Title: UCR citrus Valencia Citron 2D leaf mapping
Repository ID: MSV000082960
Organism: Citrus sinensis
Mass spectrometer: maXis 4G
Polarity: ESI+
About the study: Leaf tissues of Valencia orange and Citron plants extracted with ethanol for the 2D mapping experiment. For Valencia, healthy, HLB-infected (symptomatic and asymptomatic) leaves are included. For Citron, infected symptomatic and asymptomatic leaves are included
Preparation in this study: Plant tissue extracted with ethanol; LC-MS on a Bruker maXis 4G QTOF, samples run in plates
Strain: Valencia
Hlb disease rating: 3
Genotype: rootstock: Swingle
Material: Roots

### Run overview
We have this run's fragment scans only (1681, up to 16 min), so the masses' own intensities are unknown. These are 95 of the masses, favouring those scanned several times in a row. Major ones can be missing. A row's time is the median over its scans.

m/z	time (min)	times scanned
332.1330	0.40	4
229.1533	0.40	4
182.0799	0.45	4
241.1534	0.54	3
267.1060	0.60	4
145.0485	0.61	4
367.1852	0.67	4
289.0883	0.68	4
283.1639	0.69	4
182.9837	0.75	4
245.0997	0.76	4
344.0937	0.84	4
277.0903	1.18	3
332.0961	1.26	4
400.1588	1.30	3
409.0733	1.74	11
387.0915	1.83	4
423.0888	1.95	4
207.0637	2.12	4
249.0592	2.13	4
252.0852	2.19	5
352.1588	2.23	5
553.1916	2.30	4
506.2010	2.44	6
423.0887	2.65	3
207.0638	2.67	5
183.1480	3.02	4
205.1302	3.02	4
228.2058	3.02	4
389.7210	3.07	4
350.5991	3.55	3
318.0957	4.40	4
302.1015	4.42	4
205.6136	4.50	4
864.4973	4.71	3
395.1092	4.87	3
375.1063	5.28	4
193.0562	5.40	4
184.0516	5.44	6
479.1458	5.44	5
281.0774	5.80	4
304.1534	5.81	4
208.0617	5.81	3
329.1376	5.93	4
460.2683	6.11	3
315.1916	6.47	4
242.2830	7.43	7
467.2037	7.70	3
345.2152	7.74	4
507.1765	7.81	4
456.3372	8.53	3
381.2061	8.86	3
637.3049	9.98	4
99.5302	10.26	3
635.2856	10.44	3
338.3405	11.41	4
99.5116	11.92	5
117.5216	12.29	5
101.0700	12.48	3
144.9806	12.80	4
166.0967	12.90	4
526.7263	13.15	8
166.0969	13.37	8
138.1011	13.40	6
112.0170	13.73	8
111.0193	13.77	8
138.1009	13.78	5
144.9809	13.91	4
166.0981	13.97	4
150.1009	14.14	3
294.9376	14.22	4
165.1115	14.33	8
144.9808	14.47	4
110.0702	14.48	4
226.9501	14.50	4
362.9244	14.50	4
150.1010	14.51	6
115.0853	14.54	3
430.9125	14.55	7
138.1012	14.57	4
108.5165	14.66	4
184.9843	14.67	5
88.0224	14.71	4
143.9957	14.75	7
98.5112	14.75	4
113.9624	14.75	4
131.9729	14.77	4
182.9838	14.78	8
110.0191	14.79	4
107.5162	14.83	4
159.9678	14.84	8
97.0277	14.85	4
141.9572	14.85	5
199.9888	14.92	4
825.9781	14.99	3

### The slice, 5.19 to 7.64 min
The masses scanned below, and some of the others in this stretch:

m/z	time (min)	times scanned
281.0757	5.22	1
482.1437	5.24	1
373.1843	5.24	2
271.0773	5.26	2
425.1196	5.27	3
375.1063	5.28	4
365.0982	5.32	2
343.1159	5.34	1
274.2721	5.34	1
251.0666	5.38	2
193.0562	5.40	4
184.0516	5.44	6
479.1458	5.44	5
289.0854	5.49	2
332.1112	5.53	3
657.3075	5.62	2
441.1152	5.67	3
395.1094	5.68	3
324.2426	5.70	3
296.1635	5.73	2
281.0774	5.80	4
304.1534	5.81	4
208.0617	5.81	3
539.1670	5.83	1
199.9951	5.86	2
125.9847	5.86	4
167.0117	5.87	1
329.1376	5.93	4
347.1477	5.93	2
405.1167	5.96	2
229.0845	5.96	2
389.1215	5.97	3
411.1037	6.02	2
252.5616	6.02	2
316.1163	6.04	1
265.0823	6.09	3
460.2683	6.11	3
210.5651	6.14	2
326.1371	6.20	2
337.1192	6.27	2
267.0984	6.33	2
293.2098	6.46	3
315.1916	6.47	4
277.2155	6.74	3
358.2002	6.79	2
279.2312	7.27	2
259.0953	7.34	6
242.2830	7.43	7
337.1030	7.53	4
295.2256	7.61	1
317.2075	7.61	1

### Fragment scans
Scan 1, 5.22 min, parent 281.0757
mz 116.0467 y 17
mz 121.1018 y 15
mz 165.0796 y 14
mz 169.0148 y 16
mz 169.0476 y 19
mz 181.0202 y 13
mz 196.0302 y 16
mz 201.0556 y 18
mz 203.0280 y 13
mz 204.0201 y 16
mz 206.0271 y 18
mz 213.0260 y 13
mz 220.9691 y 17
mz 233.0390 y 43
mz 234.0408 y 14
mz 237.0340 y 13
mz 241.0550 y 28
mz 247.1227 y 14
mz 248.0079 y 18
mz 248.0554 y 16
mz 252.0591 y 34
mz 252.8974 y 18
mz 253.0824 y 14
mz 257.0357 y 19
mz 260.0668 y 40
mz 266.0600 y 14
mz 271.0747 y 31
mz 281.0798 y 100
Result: Losses from the precursor: C6H6 to 203.0280.

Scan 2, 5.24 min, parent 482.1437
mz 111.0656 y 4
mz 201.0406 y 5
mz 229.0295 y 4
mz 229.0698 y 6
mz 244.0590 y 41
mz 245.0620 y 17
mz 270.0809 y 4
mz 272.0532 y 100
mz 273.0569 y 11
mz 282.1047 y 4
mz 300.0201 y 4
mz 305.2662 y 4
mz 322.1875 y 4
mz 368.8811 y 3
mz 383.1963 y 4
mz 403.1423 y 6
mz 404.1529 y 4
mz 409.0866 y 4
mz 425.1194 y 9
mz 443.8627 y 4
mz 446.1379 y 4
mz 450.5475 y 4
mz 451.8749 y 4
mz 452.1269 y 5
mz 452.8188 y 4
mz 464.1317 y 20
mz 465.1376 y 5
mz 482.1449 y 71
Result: Likely formula C25H23NO9 ([M+H]+, ion C25H24NO9+). Confidence 0.91.
Peaks:
  m/z 229.0698 C10H13O6+
  m/z 244.0590 C13H10NO4+
  m/z 272.0532 C14H10NO5+
  m/z 425.1194 C23H21O8+ loss of C2H3NO
  m/z 452.1269 C24H22NO8+ loss of CH2O
  m/z 464.1317 C25H22NO8+ loss of H2O
  m/z 482.1449 precursor

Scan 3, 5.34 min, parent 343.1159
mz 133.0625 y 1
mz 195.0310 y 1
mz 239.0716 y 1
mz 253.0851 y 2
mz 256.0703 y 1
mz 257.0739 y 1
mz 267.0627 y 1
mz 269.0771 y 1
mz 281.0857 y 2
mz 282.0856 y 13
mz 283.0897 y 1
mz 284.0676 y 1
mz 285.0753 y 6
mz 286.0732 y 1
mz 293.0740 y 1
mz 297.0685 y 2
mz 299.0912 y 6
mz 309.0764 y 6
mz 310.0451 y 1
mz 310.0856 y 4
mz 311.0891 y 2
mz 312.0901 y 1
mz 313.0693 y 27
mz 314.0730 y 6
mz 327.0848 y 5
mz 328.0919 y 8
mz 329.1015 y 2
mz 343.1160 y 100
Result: Level 3: C19H18O6 | [M+H]+ | Scutellarein tetramethyl ether or isomer | O(C)c1c(OC)cc2oc(-c3ccc(OC)cc3)cc(=O)c2c1OC. Belongs to Flavonoids.
Peaks:
  m/z 133.0625 C9H9O+
  m/z 253.0851 C16H13O3+ loss of C3H6O3
  m/z 267.0627 C16H11O4+ loss of C3H8O2
  m/z 269.0771 C16H13O4+ loss of C3H6O2
  m/z 285.0753 C16H13O5+ loss of C3H6O
  m/z 299.0912 C17H15O5+ loss of C2H4O
  m/z 309.0764 C18H13O5+
  m/z 311.0891 C18H15O5+ loss of CH4O
  m/z 313.0693 C17H13O6+ loss of C2H6
  m/z 327.0848 C18H15O6+ loss of CH4
  m/z 329.1015 C18H17O6+ loss of CH2
  m/z 343.1160 precursor

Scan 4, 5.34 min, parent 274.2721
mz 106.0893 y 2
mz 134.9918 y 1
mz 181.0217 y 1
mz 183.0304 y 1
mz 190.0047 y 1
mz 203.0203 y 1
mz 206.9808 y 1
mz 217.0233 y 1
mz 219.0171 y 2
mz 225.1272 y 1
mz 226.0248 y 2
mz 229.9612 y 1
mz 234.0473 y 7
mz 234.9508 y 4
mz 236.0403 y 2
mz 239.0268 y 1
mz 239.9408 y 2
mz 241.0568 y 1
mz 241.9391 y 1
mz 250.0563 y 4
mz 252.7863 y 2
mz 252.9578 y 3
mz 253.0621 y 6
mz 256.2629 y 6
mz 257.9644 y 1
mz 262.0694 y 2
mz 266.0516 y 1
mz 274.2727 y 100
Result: Ion formula probably C16H36NO2+. This scan alone may not settle the call.

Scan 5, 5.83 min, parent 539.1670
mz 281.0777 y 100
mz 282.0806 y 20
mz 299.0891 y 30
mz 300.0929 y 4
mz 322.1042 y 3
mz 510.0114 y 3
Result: Composition C30H28NaO8+; not identified further. Confidence 0.99.

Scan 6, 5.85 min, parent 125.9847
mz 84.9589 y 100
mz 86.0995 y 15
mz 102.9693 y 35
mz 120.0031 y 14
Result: Likely inorganic or metal-containing ion. Confidence 0.80.

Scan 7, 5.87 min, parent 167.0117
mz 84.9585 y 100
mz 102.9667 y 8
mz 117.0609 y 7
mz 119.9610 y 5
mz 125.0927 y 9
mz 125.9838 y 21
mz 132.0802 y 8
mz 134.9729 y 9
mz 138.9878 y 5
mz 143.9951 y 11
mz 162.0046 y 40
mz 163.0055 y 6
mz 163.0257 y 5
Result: Likely inorganic or metal-containing ion. Confidence 0.80.

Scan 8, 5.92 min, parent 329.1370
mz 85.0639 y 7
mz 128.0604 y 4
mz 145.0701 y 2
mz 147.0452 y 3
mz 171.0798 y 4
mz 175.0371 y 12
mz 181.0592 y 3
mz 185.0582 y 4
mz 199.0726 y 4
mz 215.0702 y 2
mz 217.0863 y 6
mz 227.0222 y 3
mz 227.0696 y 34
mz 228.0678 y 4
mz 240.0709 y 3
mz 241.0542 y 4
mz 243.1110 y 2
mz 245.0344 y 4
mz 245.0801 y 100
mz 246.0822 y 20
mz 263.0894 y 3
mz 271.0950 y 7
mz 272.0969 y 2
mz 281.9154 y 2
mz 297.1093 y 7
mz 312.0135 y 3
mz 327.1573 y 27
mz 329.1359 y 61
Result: Composition C19H21O5+; not identified further. Confidence 1.00. Class: Coumarins and derivatives.
Peaks:
  m/z 85.0639 C5H9O+
  m/z 175.0371 C10H7O3+
  m/z 199.0726 C13H11O2+
  m/z 217.0863 C13H13O3+
  m/z 227.0696 C14H11O3+
  m/z 245.0801 C14H13O4+ loss of C5H8O
  m/z 271.0950 C16H15O4+ loss of C3H6O
  m/z 297.1093 C18H17O4+ loss of CH4O
  m/z 329.1359 precursor
Chance of each structure for C19H22O6 [M+H-H2O]+:
  CC(C)CC(=O)OC1C(O)c2c(ccc3ccc(=O)oc23)OC1(C)C: 0.13
  something else: 0.87

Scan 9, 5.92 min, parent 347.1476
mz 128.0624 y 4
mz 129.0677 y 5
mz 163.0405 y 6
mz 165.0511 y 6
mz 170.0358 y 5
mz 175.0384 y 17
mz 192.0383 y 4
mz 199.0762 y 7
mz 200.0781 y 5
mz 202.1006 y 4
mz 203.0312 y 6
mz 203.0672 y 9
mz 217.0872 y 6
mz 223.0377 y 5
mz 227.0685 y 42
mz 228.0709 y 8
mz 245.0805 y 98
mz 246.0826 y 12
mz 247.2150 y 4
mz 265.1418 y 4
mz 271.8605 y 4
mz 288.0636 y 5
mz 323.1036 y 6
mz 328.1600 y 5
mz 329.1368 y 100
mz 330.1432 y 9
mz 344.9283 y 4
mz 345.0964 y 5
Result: Likely formula C19H22O6 ([M+H]+, ion C19H23O6+). Confidence 0.95. Class: Coumarins and derivatives.
Peaks:
  m/z 129.0677 C10H9+
  m/z 175.0384 C10H7O3+
  m/z 203.0312 C11H7O4+
  m/z 203.0672 C12H11O3+
  m/z 227.0685 C14H11O3+
  m/z 245.0805 C14H13O4+
  m/z 265.1418 C15H21O4+ loss of C4H2O2
  m/z 329.1368 C19H21O5+ loss of H2O
Chance of each structure for C19H22O6 [M+H]+:
  CC(C)CC(=O)OC1C(O)c2c(ccc3ccc(=O)oc23)OC1(C)C: 0.47
  CCC(C)C(=O)OC1C(O)c2c(ccc3ccc(=O)oc23)OC1(C)C: 0.08
  CC(C)CC(=O)OC1c2c(ccc3ccc(=O)oc23)OC(C)(C)C1O: 0.03
  something else: 0.42

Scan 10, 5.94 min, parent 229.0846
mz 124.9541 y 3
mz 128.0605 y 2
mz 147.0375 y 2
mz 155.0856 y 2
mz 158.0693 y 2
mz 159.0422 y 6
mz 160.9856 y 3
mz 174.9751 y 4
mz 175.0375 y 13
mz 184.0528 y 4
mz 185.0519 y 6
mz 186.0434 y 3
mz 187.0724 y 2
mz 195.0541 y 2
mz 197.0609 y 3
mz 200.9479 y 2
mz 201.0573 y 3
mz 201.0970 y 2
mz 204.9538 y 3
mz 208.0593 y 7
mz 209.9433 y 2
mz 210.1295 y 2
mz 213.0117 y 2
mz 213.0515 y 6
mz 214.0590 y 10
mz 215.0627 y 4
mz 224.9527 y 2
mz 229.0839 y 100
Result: Composition C14H13O3+; not identified further. This scan alone may not settle the call.

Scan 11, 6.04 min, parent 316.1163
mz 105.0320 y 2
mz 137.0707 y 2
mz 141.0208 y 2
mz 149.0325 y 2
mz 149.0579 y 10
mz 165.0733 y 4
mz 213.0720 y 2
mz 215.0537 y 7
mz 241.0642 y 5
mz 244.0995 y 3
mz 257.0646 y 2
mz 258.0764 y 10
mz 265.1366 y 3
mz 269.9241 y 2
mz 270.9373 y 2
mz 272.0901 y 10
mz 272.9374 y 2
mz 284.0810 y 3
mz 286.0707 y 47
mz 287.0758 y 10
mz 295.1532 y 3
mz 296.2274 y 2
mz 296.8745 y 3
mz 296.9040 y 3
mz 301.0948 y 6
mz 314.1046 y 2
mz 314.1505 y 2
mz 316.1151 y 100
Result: Likely formula C17H17NO5 ([M+H]+, ion C17H18NO5+). Confidence 0.91. Class: Quinolines and derivatives.
Peaks:
  m/z 105.0320 C7H5O+
  m/z 149.0579 C9H9O2+
  m/z 258.0764 C14H12NO4+ loss of C3H6O
  m/z 272.0901 C15H14NO4+ loss of C2H4O
  m/z 286.0707 C15H12NO5+ loss of C2H6
  m/z 316.1151 precursor

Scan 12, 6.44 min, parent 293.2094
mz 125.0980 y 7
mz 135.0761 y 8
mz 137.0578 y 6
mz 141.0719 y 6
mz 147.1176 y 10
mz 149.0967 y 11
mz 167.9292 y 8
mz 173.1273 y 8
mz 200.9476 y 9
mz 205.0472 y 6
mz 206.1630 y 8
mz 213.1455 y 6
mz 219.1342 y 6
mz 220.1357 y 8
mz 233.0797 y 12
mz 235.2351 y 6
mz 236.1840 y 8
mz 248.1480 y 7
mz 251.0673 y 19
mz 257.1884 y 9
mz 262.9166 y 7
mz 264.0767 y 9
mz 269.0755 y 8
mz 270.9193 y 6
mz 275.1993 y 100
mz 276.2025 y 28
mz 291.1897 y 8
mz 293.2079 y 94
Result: Ion formula probably C18H29O3+. Confidence 0.82.
Peaks:
  m/z 137.0578 C8H9O2+
  m/z 213.1455 C12H21O3+ loss of C6H8
  m/z 257.1884 C18H25O+ loss of 2 H2O
  m/z 275.1993 C18H27O2+ loss of H2O
  m/z 293.2079 precursor

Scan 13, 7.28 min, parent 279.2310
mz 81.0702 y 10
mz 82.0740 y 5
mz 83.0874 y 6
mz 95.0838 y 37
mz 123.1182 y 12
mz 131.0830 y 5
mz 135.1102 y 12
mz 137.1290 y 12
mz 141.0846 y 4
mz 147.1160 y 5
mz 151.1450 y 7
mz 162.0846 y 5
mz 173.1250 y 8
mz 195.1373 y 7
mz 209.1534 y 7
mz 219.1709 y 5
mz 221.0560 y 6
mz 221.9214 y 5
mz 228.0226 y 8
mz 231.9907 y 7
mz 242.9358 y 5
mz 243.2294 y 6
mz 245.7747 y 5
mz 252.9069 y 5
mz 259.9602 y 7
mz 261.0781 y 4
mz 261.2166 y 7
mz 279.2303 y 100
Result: Composition C18H31O2+; not identified further.

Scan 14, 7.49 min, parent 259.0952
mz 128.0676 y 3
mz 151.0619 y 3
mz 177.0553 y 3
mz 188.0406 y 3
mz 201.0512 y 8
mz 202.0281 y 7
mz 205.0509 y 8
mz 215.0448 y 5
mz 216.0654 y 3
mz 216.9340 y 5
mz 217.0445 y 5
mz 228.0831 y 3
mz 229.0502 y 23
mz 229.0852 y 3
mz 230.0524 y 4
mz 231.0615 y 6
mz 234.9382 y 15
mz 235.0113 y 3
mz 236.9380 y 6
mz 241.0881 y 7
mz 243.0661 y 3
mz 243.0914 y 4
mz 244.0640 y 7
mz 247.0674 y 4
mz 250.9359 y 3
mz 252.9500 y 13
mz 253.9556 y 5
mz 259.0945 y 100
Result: Composition C15H15O4+; not identified further. This scan alone may not settle the call.

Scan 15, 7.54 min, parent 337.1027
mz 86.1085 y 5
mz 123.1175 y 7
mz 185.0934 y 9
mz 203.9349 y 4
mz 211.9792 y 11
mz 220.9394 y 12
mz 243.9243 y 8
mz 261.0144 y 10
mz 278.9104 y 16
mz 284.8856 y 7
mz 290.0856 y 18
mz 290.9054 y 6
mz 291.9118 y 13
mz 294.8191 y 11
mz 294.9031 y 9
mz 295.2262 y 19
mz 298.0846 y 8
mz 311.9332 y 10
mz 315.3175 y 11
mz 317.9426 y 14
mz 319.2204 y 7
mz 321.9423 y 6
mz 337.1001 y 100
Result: Composition C18H18NaO5+; not identified further. Another ion of the same compound would help confirm this. Much of the strong signal is not assigned to this ion.

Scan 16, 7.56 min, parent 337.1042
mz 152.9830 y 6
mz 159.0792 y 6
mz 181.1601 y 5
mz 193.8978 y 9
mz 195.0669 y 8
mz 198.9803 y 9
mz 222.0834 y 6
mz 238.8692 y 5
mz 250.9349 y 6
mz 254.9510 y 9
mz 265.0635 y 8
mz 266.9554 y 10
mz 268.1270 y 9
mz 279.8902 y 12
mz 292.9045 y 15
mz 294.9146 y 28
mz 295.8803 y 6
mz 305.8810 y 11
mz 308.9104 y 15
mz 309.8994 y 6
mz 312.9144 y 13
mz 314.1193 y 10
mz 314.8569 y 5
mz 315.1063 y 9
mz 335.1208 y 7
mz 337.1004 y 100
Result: Ion formula probably C18H18NaO5+. Another ion of the same compound would help confirm this.

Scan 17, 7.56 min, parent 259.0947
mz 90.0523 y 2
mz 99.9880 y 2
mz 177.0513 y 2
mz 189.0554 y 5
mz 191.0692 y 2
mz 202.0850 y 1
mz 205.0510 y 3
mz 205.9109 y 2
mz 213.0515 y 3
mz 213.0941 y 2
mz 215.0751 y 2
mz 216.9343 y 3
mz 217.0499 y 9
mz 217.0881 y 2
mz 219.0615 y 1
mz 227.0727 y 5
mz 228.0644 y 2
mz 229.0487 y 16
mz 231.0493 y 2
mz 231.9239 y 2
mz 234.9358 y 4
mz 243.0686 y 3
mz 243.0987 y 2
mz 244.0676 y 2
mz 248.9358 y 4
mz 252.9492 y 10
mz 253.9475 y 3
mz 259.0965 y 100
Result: Ion formula probably C15H15O4+.

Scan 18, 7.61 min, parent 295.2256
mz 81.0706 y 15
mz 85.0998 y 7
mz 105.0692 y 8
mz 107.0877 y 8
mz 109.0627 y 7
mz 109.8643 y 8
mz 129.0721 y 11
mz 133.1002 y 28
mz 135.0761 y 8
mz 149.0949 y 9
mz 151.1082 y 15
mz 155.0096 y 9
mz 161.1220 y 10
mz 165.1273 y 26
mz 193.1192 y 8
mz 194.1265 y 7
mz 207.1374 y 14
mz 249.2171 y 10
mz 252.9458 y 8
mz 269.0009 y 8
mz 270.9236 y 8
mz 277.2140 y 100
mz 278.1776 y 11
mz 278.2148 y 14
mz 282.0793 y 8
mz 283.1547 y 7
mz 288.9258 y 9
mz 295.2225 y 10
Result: Composition C18H31O3+; not identified further. Confidence 0.98.
Peaks:
  m/z 81.0706 C6H9+
  m/z 85.0998 C6H13+
  m/z 105.0692 C8H9+
  m/z 109.0627 C7H9O+
  m/z 133.1002 C10H13+
  m/z 149.0949 C10H13O+
  m/z 165.1273 C11H17O+
  m/z 207.1374 C13H19O2+ loss of C5H12O
  m/z 277.2140 C18H29O2+ loss of H2O
  m/z 295.2225 precursor
Chance of each structure for C18H30O3 [M+H]+:
  8-(5-hexylfuran-2-yl)octanoic acid, CCCCCCc1ccc(CCCCCCCC(=O)O)o1: 0.25
  something else: 0.75

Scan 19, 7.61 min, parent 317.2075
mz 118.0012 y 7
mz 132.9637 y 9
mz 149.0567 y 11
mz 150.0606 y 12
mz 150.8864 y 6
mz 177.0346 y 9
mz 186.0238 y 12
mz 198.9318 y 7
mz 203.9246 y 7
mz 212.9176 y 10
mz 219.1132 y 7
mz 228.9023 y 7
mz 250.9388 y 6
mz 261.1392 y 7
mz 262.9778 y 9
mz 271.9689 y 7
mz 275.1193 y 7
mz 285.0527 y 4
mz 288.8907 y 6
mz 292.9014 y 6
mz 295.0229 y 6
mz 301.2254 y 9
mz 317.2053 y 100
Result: Composition C18H30NaO3+; not identified further. Another ion of the same compound would help confirm this.

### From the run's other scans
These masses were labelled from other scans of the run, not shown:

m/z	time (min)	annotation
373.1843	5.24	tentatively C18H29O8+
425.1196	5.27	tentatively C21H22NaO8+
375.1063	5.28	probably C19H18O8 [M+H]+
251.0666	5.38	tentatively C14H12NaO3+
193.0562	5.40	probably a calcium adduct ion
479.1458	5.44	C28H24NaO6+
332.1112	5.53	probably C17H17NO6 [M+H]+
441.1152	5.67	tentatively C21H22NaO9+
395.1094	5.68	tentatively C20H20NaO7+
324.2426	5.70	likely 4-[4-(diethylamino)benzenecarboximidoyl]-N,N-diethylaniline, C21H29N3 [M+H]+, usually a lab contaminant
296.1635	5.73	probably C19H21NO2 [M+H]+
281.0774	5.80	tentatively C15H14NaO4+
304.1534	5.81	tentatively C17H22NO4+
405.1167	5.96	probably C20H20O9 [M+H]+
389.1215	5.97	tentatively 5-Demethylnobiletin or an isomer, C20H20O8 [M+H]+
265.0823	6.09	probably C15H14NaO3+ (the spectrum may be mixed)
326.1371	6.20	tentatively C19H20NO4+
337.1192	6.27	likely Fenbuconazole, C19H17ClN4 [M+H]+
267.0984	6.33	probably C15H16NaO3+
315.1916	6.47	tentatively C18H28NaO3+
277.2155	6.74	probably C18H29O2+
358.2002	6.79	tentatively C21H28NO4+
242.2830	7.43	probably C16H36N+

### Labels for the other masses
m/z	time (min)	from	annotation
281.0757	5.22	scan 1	unknown
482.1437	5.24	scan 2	probably C25H23NO9 [M+H]+
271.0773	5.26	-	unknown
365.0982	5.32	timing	probably [M+Na]+ of the molecule that gives 343.1159 (tentatively Scutellarein tetramethyl ether or an isomer)
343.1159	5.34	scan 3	tentatively Scutellarein tetramethyl ether or an isomer, C19H18O6 [M+H]+
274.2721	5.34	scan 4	tentatively C16H36NO2+
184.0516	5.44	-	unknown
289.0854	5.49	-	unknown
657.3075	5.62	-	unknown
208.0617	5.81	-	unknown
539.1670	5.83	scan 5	C30H28NaO8+
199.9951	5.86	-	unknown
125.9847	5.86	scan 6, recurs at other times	probably an inorganic or metal-containing ion (perhaps background, or a peak's tail)
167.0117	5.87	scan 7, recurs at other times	probably an inorganic or metal-containing ion (perhaps background, or a peak's tail)
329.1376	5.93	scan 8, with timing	probably [M+H-H2O]+ of the molecule that gives 347.1477 (C19H22O6)
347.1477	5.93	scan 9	probably C19H22O6 [M+H]+
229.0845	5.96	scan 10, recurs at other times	probably C14H13O3+ (perhaps background, or a peak's tail)
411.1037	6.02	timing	probably [M+Na]+ of the molecule that gives 389.1215 (tentatively 5-Demethylnobiletin or an isomer)
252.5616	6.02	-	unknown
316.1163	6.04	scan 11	probably C17H17NO5 [M+H]+
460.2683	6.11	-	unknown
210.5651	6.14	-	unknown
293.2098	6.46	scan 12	tentatively C18H29O3+
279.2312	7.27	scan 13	probably C18H31O2+
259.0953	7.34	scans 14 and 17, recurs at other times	probably C15H15O4+ (perhaps background, or a peak's tail)
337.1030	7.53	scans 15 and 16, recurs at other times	probably C18H18NaO5+ (the spectrum may be mixed) (perhaps background, or a peak's tail)
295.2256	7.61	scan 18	C18H31O3+
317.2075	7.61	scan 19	probably C18H30NaO3+

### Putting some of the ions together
- At 5.34 min, 2 masses probably come from one molecule, tentatively Scutellarein tetramethyl ether or an isomer (C19H18O6): 343.1159 [M+H]+ and 365.0982 [M+Na]+.
- At 5.93 min, 2 masses probably come from one molecule, C19H22O6: 347.1477 [M+H]+ and 329.1376 [M+H-H2O]+.
- At 5.97 min, 2 masses probably come from one molecule, tentatively 5-Demethylnobiletin or an isomer (C20H20O8): 389.1215 [M+H]+ and 411.1037 [M+Na]+.